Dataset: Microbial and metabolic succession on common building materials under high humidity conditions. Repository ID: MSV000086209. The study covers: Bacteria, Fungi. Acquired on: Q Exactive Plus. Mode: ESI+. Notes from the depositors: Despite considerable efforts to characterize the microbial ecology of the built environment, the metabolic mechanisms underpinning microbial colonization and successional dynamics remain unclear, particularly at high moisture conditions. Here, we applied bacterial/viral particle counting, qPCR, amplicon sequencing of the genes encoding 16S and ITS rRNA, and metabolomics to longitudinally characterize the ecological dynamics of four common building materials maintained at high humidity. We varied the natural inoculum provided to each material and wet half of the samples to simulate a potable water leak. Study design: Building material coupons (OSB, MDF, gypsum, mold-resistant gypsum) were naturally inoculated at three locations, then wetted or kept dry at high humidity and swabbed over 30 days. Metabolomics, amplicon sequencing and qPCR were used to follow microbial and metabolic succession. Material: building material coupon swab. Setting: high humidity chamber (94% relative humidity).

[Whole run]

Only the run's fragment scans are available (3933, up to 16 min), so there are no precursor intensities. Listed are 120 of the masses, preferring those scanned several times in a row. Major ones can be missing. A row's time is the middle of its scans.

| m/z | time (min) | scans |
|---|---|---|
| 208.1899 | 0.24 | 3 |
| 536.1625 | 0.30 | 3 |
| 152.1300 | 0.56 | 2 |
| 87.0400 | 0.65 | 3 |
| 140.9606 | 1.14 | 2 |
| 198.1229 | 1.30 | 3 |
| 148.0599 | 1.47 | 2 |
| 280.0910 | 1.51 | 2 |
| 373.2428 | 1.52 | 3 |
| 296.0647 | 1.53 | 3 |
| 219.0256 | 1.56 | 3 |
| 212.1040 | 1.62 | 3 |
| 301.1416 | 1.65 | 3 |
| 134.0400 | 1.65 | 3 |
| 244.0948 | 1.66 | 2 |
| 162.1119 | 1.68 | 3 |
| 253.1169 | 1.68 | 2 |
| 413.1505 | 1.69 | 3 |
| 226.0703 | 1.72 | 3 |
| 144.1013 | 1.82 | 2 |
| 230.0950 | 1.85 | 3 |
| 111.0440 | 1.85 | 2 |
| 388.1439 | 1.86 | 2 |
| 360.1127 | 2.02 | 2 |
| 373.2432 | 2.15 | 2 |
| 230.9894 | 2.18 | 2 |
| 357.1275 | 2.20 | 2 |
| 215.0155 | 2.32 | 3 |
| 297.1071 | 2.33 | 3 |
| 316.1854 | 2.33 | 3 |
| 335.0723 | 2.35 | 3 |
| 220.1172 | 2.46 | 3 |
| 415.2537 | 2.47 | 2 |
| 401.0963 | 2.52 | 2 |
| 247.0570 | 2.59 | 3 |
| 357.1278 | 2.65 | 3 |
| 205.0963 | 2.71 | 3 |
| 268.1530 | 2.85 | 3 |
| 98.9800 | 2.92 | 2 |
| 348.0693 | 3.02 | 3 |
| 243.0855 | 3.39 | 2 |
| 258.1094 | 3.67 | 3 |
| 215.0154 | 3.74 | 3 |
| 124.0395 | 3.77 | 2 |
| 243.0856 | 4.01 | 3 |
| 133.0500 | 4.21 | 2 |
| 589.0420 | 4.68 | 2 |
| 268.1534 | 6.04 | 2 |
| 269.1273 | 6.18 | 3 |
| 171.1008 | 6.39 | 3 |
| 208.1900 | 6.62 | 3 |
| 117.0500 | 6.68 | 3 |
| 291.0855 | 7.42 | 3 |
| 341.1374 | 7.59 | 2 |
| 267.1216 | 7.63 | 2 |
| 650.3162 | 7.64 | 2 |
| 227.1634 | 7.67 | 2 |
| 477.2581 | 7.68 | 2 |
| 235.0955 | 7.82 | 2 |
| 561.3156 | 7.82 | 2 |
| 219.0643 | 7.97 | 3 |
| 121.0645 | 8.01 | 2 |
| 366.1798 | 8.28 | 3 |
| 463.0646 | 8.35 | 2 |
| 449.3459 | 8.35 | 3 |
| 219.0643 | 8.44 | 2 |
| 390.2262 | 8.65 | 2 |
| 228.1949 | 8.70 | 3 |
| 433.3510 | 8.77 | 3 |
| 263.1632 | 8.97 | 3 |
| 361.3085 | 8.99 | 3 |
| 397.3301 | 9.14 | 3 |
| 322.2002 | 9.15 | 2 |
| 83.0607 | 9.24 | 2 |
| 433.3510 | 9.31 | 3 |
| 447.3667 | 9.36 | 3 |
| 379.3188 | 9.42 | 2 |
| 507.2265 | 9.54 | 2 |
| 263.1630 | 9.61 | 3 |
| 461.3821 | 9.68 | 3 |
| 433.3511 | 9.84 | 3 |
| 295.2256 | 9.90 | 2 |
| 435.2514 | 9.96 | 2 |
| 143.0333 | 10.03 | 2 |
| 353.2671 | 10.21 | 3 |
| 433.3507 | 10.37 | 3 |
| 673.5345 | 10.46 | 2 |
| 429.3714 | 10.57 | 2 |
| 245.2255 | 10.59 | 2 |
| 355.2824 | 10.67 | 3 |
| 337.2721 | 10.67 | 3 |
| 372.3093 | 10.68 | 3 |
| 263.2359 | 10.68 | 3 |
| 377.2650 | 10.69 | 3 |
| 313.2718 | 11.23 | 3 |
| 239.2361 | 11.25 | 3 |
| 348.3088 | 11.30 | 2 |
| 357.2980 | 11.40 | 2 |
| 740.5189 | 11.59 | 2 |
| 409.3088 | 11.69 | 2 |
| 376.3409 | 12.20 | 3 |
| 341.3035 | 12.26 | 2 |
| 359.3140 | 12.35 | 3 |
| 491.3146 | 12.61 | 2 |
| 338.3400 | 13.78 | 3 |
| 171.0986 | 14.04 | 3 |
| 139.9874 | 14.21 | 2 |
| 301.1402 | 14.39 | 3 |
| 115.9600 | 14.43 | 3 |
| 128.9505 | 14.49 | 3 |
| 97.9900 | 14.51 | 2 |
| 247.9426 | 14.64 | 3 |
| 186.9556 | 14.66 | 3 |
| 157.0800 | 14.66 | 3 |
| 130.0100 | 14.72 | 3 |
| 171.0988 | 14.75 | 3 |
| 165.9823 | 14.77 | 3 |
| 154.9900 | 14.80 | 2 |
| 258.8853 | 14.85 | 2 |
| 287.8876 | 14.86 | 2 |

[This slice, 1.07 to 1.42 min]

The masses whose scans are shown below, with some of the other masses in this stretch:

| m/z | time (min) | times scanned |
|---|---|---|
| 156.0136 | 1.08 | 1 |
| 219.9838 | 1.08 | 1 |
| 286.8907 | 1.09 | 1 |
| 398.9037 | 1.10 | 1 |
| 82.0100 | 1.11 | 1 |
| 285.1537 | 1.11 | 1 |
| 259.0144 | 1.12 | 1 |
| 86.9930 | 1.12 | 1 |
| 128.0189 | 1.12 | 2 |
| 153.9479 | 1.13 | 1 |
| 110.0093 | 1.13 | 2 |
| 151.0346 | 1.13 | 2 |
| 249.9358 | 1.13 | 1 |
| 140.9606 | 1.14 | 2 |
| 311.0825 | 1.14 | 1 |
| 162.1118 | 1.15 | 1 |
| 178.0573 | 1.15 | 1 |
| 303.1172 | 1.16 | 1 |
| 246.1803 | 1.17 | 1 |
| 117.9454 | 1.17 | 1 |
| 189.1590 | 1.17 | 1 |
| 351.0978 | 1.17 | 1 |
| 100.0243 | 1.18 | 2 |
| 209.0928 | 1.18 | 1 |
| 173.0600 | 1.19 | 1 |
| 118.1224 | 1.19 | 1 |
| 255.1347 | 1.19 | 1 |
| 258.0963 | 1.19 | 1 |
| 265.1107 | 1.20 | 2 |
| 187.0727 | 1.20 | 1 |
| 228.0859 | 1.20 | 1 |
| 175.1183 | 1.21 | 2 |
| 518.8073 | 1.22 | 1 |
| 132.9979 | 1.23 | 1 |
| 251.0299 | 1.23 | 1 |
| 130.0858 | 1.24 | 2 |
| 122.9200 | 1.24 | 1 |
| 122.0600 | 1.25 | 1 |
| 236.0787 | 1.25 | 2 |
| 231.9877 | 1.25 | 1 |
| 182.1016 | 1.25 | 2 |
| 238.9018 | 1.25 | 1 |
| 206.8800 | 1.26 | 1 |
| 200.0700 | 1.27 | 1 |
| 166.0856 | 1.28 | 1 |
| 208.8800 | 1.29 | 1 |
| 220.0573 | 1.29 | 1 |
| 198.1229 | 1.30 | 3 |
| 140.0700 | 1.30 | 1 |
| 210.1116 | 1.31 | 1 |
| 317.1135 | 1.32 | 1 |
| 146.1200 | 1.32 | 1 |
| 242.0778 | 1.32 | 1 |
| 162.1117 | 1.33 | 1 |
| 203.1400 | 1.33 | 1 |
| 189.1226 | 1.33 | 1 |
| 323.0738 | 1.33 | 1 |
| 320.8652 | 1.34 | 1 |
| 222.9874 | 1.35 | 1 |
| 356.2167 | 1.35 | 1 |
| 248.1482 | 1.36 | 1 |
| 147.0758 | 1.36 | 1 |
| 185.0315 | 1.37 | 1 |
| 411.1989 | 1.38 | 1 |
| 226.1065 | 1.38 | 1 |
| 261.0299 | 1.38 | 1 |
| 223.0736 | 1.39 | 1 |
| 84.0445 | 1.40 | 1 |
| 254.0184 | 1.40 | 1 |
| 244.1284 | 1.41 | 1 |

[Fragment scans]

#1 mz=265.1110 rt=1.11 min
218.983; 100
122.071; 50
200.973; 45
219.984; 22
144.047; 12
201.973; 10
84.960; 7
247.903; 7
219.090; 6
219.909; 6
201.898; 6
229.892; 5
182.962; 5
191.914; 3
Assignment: Composition C12H17N4OS+; not identified further. Much of the strong signal is not assigned to this ion.

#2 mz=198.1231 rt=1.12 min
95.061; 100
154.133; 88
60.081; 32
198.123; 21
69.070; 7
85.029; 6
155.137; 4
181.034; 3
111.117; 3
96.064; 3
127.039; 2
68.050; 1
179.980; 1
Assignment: Tentatively Hercynine, C[N+](C)(C)C(Cc1cnc[nH]1)C(=O)[O-] (C9H15N3O2, [M+H]+).
Ranked candidates for C9H15N3O2 [M+H]+:
- 70% Hercynine, C[N+](C)(C)C(Cc1cnc[nH]1)C(=O)[O-]
- 30% none of these
Fragment ions:
- 198.123: C9H16N3O2+ (precursor)
- 154.133: C8H16N3+ (CO2 lost)
- 95.061: C5H7N2+
- 85.029: C4H5O2+
- 69.070: C5H9+
- 60.081: C3H10N+

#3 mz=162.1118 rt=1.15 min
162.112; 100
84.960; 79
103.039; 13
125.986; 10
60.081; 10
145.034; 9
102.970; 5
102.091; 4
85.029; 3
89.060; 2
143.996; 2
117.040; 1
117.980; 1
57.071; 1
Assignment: Composition C7H16NO3+; not identified further.

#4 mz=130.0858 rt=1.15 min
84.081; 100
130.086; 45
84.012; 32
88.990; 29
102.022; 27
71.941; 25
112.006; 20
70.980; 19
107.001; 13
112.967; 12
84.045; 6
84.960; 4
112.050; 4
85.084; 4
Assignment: Composition C6H12NO2+; not identified further. May be an in-source fragment.

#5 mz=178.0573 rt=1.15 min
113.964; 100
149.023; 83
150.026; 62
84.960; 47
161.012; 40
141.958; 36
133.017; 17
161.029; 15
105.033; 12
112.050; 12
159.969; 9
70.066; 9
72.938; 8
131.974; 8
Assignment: Ion formula probably C10H9O3+. What was isolated is the M+1 isotope of that ion.

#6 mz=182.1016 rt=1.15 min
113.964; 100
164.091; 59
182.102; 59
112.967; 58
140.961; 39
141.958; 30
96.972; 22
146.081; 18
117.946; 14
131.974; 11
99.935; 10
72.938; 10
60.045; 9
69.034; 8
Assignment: Likely formula C6H15NO5 ([M+H]+, ion C6H16NO5+). Much of the strong signal is not assigned to this ion.

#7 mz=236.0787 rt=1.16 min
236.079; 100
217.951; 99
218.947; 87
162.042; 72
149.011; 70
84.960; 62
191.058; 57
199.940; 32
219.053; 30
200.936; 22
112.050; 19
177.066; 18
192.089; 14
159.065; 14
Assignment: Comes out with scan 2, and together they fit one molecule, C9H15N3O2, as [M+H]+ there and [M+K]+ here. The ion is then C9H15KN3O2+.

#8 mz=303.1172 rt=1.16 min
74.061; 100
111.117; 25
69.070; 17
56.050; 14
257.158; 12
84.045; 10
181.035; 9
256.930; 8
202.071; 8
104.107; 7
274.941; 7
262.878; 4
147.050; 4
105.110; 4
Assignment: Ion formula probably C12H19N2O7+.
Fragment ions:
- 202.071: C8H12NO5+
- 181.035: C5H9O7+
- 111.117: C8H15+
- 104.107: C5H14NO+
- 84.045: C4H6NO+
- 74.061: C3H8NO+
- 69.070: C5H9+
- 56.050: C3H6N+

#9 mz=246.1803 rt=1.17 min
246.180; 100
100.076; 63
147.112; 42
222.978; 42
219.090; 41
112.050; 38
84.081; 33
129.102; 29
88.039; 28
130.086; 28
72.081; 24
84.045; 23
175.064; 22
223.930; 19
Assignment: Likely formula C11H23N3O3 ([M+H]+, ion C11H24N3O3+). Class: Carboxylic acids and derivatives.
Ranked candidates for C11H23N3O3 [M+H]+:
- 8% Valyllysine, CC(C)C(N)C(=O)NC(CCCCN)C(=O)O
- 4% 2-amino-6-(5-aminopentanoylamino)hexanoic acid, NCCCCC(=O)NCCCCC(N)C(=O)O
- 3% Lysylvaline, CC(C)C(NC(=O)C(N)CCCCN)C(=O)O
- 85% none of these
Fragment ions:
- 246.180: C11H24N3O3+ (precursor)
- 147.112: C6H15N2O2+ (C5H9NO lost)
- 130.086: C6H12NO2+
- 129.102: C6H13N2O+
- 112.050: C4H6N3O+
- 100.076: C5H10NO+
- 88.039: C3H6NO2+
- 84.081: C5H10N+
- 84.045: C4H6NO+
- 72.081: C4H10N+

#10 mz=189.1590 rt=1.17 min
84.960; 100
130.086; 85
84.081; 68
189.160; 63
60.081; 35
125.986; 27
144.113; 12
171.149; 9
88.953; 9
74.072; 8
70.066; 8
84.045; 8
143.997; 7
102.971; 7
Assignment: Composition C9H21N2O2+; not identified further. Class: Carboxylic acids and derivatives.
Fragment ions:
- 189.160: C9H21N2O2+ (precursor)
- 171.149: C9H19N2O+ (H2O lost)
- 130.086: C6H12NO2+ (C3H9N lost)
- 84.081: C5H10N+
- 84.045: C4H6NO+
- 70.066: C4H8N+
- 60.081: C3H10N+

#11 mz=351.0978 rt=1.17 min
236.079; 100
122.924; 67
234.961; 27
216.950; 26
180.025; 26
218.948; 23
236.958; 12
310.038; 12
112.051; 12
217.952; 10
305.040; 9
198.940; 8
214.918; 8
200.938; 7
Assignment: Composition C19H20KO4+; not identified further. Another ion of the same compound would help confirm this. Much of the strong signal is not assigned to this ion.

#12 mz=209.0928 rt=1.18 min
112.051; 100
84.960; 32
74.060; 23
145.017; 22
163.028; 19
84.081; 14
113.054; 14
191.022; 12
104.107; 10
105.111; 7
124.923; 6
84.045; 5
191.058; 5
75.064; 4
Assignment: Fragments with one fitting formula: 84.081 C5H10N+, 84.045 C4H6NO+, 74.060 C3H8NO+. No confident formula. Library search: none.

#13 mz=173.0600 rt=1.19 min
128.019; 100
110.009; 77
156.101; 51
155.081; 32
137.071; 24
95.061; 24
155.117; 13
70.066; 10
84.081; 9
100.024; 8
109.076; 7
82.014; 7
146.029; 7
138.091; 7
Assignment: Fragments with one fitting formula: 138.091 C8H12NO+, 109.076 C6H9N2+, 95.061 C5H7N2+, 84.081 C5H10N+, 70.066 C4H8N+. No confident formula. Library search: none.

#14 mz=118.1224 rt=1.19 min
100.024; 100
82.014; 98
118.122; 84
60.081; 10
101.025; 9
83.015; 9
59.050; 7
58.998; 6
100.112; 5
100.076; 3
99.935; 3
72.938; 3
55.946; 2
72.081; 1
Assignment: Composition C6H16NO+; not identified further. Much of the strong signal is not assigned to this ion.

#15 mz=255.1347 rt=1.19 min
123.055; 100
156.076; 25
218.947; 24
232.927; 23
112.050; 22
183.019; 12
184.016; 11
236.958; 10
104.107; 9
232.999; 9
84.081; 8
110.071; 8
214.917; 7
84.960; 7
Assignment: Fragments with one fitting formula: 104.107 C5H14NO+, 84.081 C5H10N+. No confident formula. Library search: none.

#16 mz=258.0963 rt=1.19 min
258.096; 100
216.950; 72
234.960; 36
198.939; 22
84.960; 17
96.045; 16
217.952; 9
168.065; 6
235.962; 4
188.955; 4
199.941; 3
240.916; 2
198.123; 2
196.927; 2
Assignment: Mass differences fit C6H10O5 to 96.045. Fragments with one fitting formula: 96.045 C5H6NO+. No confident formula. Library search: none.

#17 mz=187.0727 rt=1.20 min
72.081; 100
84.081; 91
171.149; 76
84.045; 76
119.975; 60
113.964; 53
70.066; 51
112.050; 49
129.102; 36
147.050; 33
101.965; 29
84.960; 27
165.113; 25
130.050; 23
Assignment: Fragments with one fitting formula: 130.050 C5H8NO3+, 112.050 C4H6N3O+, 84.081 C5H10N+, 84.045 C4H6NO+, 72.081 C4H10N+, 70.066 C4H8N+. No confident formula. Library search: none.

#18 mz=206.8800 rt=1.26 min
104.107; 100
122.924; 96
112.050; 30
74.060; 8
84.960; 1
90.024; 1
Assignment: No confident formula. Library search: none.

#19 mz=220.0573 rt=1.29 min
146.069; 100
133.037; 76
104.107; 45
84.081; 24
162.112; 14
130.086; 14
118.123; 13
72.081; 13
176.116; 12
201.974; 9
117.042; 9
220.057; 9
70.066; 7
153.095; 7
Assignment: Comes out with scan 6, and the two masses fit one molecule, C6H15NO5, as [M+H]+ there and [M+K]+ here. The ion is then C6H15KNO5+.

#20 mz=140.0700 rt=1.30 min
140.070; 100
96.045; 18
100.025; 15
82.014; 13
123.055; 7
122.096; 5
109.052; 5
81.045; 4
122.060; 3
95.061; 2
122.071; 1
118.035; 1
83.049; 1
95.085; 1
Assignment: Composition C7H10NO2+; not identified further.

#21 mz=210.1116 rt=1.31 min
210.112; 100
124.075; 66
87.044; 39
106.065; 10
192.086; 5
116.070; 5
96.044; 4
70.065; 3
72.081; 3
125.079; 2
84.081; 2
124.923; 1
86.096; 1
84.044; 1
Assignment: Composition C11H16NO3+; not identified further.
Fragment ions:
- 210.112: C11H16NO3+ (precursor)
- 124.075: C7H10NO+ (C4H6O2 lost)
- 116.070: C5H10NO2+ (C6H6O lost)
- 106.065: C7H8N+
- 96.044: C5H6NO+
- 87.044: C4H7O2+
- 72.081: C4H10N+
- 70.065: C4H8N+

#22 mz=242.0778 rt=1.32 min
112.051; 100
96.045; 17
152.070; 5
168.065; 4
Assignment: Ion formula probably C9H17KNO4+. Another ion of the same compound would help confirm this.

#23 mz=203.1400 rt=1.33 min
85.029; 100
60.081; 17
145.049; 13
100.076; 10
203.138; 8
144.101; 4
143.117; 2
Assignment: Fragments with one fitting formula: 100.076 C5H10NO+, 85.029 C4H5O2+, 60.081 C3H10N+. No confident formula. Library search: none.

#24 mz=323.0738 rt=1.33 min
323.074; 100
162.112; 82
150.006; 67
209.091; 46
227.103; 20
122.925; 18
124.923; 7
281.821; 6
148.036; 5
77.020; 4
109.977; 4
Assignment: Tentative formulas, best first: C9H16N4O7P+, score 0.12. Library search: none.

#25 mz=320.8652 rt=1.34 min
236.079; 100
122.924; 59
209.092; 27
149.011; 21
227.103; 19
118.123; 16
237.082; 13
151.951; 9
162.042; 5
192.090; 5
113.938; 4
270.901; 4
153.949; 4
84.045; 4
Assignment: Likely inorganic or metal-containing ion. This scan alone may not settle the call.

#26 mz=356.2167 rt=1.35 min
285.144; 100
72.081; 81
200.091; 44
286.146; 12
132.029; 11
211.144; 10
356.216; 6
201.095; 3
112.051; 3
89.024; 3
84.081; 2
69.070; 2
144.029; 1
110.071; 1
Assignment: Composition C17H30N3O5+; not identified further. Another ion of the same compound would help confirm this.
Fragment ions:
- 356.216: C17H30N3O5+ (precursor)
- 285.144: C13H21N2O5+ (C4H9N lost)
- 211.144: C11H19N2O2+
- 200.091: C9H14NO4+
- 132.029: C4H6NO4+
- 72.081: C4H10N+

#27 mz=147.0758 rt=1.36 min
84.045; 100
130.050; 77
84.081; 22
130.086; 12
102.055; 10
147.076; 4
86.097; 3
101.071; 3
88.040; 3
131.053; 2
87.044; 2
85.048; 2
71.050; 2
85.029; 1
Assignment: C5H10N2O3, seen as [M+H]+. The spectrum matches Glutamine, NC(=O)CCC(N)C(=O)O (MSI level 2).
Fragment ions:
- 147.076: C5H11N2O3+ (precursor)
- 130.050: C5H8NO3+ (NH3 lost)
- 102.055: C4H8NO2+ (CH3NO lost)
- 101.071: C4H9N2O+ (CH2O2 lost)
- 85.029: C4H5O2+ (CH6N2O lost)
- 84.045: C4H6NO+ (CH5NO2 lost)

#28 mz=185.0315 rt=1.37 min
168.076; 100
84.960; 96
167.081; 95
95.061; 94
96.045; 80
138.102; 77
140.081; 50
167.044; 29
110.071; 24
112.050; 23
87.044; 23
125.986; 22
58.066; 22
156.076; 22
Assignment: Appears at about the same time as scan 27, and together they fit one molecule, C5H10N2O3, as [M+H]+ there and [M+K]+ here. That would make the ion C5H10KN2O3+.

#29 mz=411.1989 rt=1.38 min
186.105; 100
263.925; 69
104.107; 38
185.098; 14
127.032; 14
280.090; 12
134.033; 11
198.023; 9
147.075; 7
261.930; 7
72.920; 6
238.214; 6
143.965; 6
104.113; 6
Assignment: Composition C17H32KN4O5+; not identified further. Another ion of the same compound would help confirm this.

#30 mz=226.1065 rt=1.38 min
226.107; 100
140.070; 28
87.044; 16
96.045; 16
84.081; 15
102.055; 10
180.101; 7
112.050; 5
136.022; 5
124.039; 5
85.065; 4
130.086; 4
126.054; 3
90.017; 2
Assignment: Composition C11H16NO4+; not identified further.
Fragment ions:
- 226.107: C11H16NO4+ (precursor)
- 180.101: C10H14NO2+ (CH2O2 lost)
- 140.070: C7H10NO2+ (C4H6O2 lost)
- 130.086: C6H12NO2+ (C5H4O2 lost)
- 126.054: C6H8NO2+
- 124.039: C6H6NO2+
- 102.055: C4H8NO2+
- 96.045: C5H6NO+
- 87.044: C4H7O2+
- 85.065: C5H9O+
- 84.081: C5H10N+

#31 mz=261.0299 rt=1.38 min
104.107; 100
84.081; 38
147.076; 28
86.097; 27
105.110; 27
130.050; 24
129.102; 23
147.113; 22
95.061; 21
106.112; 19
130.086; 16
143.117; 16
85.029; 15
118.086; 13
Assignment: Ion formula probably C7H14KN2O4S+. Another ion of the same compound would help confirm this.
Fragment ions:
- 147.076: C5H11N2O3+
- 130.086: C6H12NO2+
- 130.050: C5H8NO3+
- 129.102: C6H13N2O+
- 118.086: C5H12NO2+
- 104.107: C5H14NO+
- 95.061: C5H7N2+
- 86.097: C5H12N+
- 85.029: C4H5O2+
- 84.081: C5H10N+

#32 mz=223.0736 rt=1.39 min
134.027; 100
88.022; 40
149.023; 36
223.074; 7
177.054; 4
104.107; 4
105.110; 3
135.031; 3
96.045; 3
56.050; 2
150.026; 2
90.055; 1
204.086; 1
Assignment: Cystathionine, NC(CCSCC(N)C(=O)O)C(=O)O; C7H14N2O4S, [M+H]+. No standard was run. Class: Carboxylic acids and derivatives.
Ranked candidates for C7H14N2O4S [M+H]+:
- 90% Cystathionine, NC(CCSCC(N)C(=O)O)C(=O)O
- 10% none of these
Fragment ions:
- 223.074: C7H15N2O4S+ (precursor)
- 134.027: C4H8NO2S+ (C3H7NO2 lost)
- 88.022: C3H6NS+

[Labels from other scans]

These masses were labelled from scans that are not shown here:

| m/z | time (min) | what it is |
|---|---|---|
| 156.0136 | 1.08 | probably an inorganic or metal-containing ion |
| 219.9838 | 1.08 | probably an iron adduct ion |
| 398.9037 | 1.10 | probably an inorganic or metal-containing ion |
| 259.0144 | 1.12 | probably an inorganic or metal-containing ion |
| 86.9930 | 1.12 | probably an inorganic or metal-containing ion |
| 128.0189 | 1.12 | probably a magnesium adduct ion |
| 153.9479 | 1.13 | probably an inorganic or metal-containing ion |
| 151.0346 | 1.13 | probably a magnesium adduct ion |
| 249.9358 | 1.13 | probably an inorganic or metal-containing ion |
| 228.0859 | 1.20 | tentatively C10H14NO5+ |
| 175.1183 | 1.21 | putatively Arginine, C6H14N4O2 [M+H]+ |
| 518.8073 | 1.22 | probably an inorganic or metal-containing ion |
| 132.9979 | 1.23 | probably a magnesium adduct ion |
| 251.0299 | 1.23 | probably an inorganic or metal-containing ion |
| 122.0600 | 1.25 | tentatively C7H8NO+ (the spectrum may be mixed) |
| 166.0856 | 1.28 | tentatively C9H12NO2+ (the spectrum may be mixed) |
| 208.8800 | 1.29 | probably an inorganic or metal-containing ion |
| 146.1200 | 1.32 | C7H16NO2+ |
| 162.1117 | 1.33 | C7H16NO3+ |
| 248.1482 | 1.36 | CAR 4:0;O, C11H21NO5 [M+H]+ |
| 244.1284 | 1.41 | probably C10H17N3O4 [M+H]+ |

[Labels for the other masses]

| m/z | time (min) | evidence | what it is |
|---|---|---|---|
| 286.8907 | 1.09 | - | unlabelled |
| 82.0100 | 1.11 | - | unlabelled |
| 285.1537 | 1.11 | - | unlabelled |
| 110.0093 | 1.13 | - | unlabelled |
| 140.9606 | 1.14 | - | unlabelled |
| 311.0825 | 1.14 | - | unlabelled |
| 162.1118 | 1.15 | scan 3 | probably C7H16NO3+ |
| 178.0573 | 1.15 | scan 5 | perhaps an isotope peak of C10H9O3+ |
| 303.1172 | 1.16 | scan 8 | tentatively C12H19N2O7+ |
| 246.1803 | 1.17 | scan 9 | probably C11H23N3O3 [M+H]+ |
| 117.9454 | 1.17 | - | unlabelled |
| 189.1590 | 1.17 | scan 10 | C9H21N2O2+ |
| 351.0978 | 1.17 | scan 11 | probably C19H20KO4+ (the spectrum may be mixed) |
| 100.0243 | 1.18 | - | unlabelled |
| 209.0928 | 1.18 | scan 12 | unlabelled |
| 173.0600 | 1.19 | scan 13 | unlabelled |
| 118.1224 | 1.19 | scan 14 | probably C6H16NO+ (the spectrum may be mixed) |
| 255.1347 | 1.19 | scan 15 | unlabelled |
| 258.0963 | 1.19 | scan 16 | unlabelled |
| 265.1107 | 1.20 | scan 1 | probably C12H17N4OS+ (the spectrum may be mixed) |
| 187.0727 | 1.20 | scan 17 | unlabelled |
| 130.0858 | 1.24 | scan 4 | probably C6H12NO2+ |
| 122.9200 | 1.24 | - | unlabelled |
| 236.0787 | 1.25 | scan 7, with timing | probably [M+K]+ of the molecule that gives 198.1229 (tentatively Hercynine) |
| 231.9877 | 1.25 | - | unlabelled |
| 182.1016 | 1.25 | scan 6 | probably C6H15NO5 [M+H]+ (the spectrum may be mixed) |
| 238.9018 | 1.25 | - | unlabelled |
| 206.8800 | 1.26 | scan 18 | unlabelled |
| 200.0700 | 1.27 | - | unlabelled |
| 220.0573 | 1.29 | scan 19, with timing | probably [M+K]+ of the molecule that gives 182.1016 (C6H15NO5) |
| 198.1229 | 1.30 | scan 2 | tentatively Hercynine, C9H15N3O2 [M+H]+ |
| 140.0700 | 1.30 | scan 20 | probably C7H10NO2+ |
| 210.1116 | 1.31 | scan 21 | C11H16NO3+ |
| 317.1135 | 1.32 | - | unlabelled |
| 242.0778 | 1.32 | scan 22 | tentatively C9H17KNO4+ |
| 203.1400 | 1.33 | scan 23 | unlabelled |
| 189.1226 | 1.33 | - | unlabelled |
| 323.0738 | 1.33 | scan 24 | unlabelled |
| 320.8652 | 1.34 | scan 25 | probably an inorganic or metal-containing ion |
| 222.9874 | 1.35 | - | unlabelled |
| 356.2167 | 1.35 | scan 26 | probably C17H30N3O5+ |
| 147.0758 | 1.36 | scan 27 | putatively Glutamine, C5H10N2O3 [M+H]+ |
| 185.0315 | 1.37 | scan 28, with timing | probably [M+K]+ of the molecule that gives 147.0758 (putatively Glutamine) |
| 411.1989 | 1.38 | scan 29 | probably C17H32KN4O5+ |
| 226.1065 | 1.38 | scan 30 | C11H16NO4+ |
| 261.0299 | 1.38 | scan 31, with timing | probably [M+K]+ of the molecule that gives 223.0736 (Cystathionine) |
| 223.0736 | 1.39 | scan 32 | Cystathionine, C7H14N2O4S [M+H]+ |
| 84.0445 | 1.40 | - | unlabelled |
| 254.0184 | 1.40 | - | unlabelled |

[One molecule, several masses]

- At 1.25 min, 2 masses probably come from one molecule, C6H15NO5: 182.1016 [M+H]+ and 220.0573 [M+K]+.
- At 1.30 min, 2 masses probably come from one molecule, tentatively Hercynine (C9H15N3O2): 198.1229 [M+H]+ and 236.0787 [M+K]+.
- At 1.36 min, 2 masses probably come from one molecule, putatively Glutamine (C5H10N2O3): 147.0758 [M+H]+ and 185.0315 [M+K]+.
- At 1.39 min, 2 masses probably come from one molecule, Cystathionine (C7H14N2O4S): 223.0736 [M+H]+ and 261.0299 [M+K]+.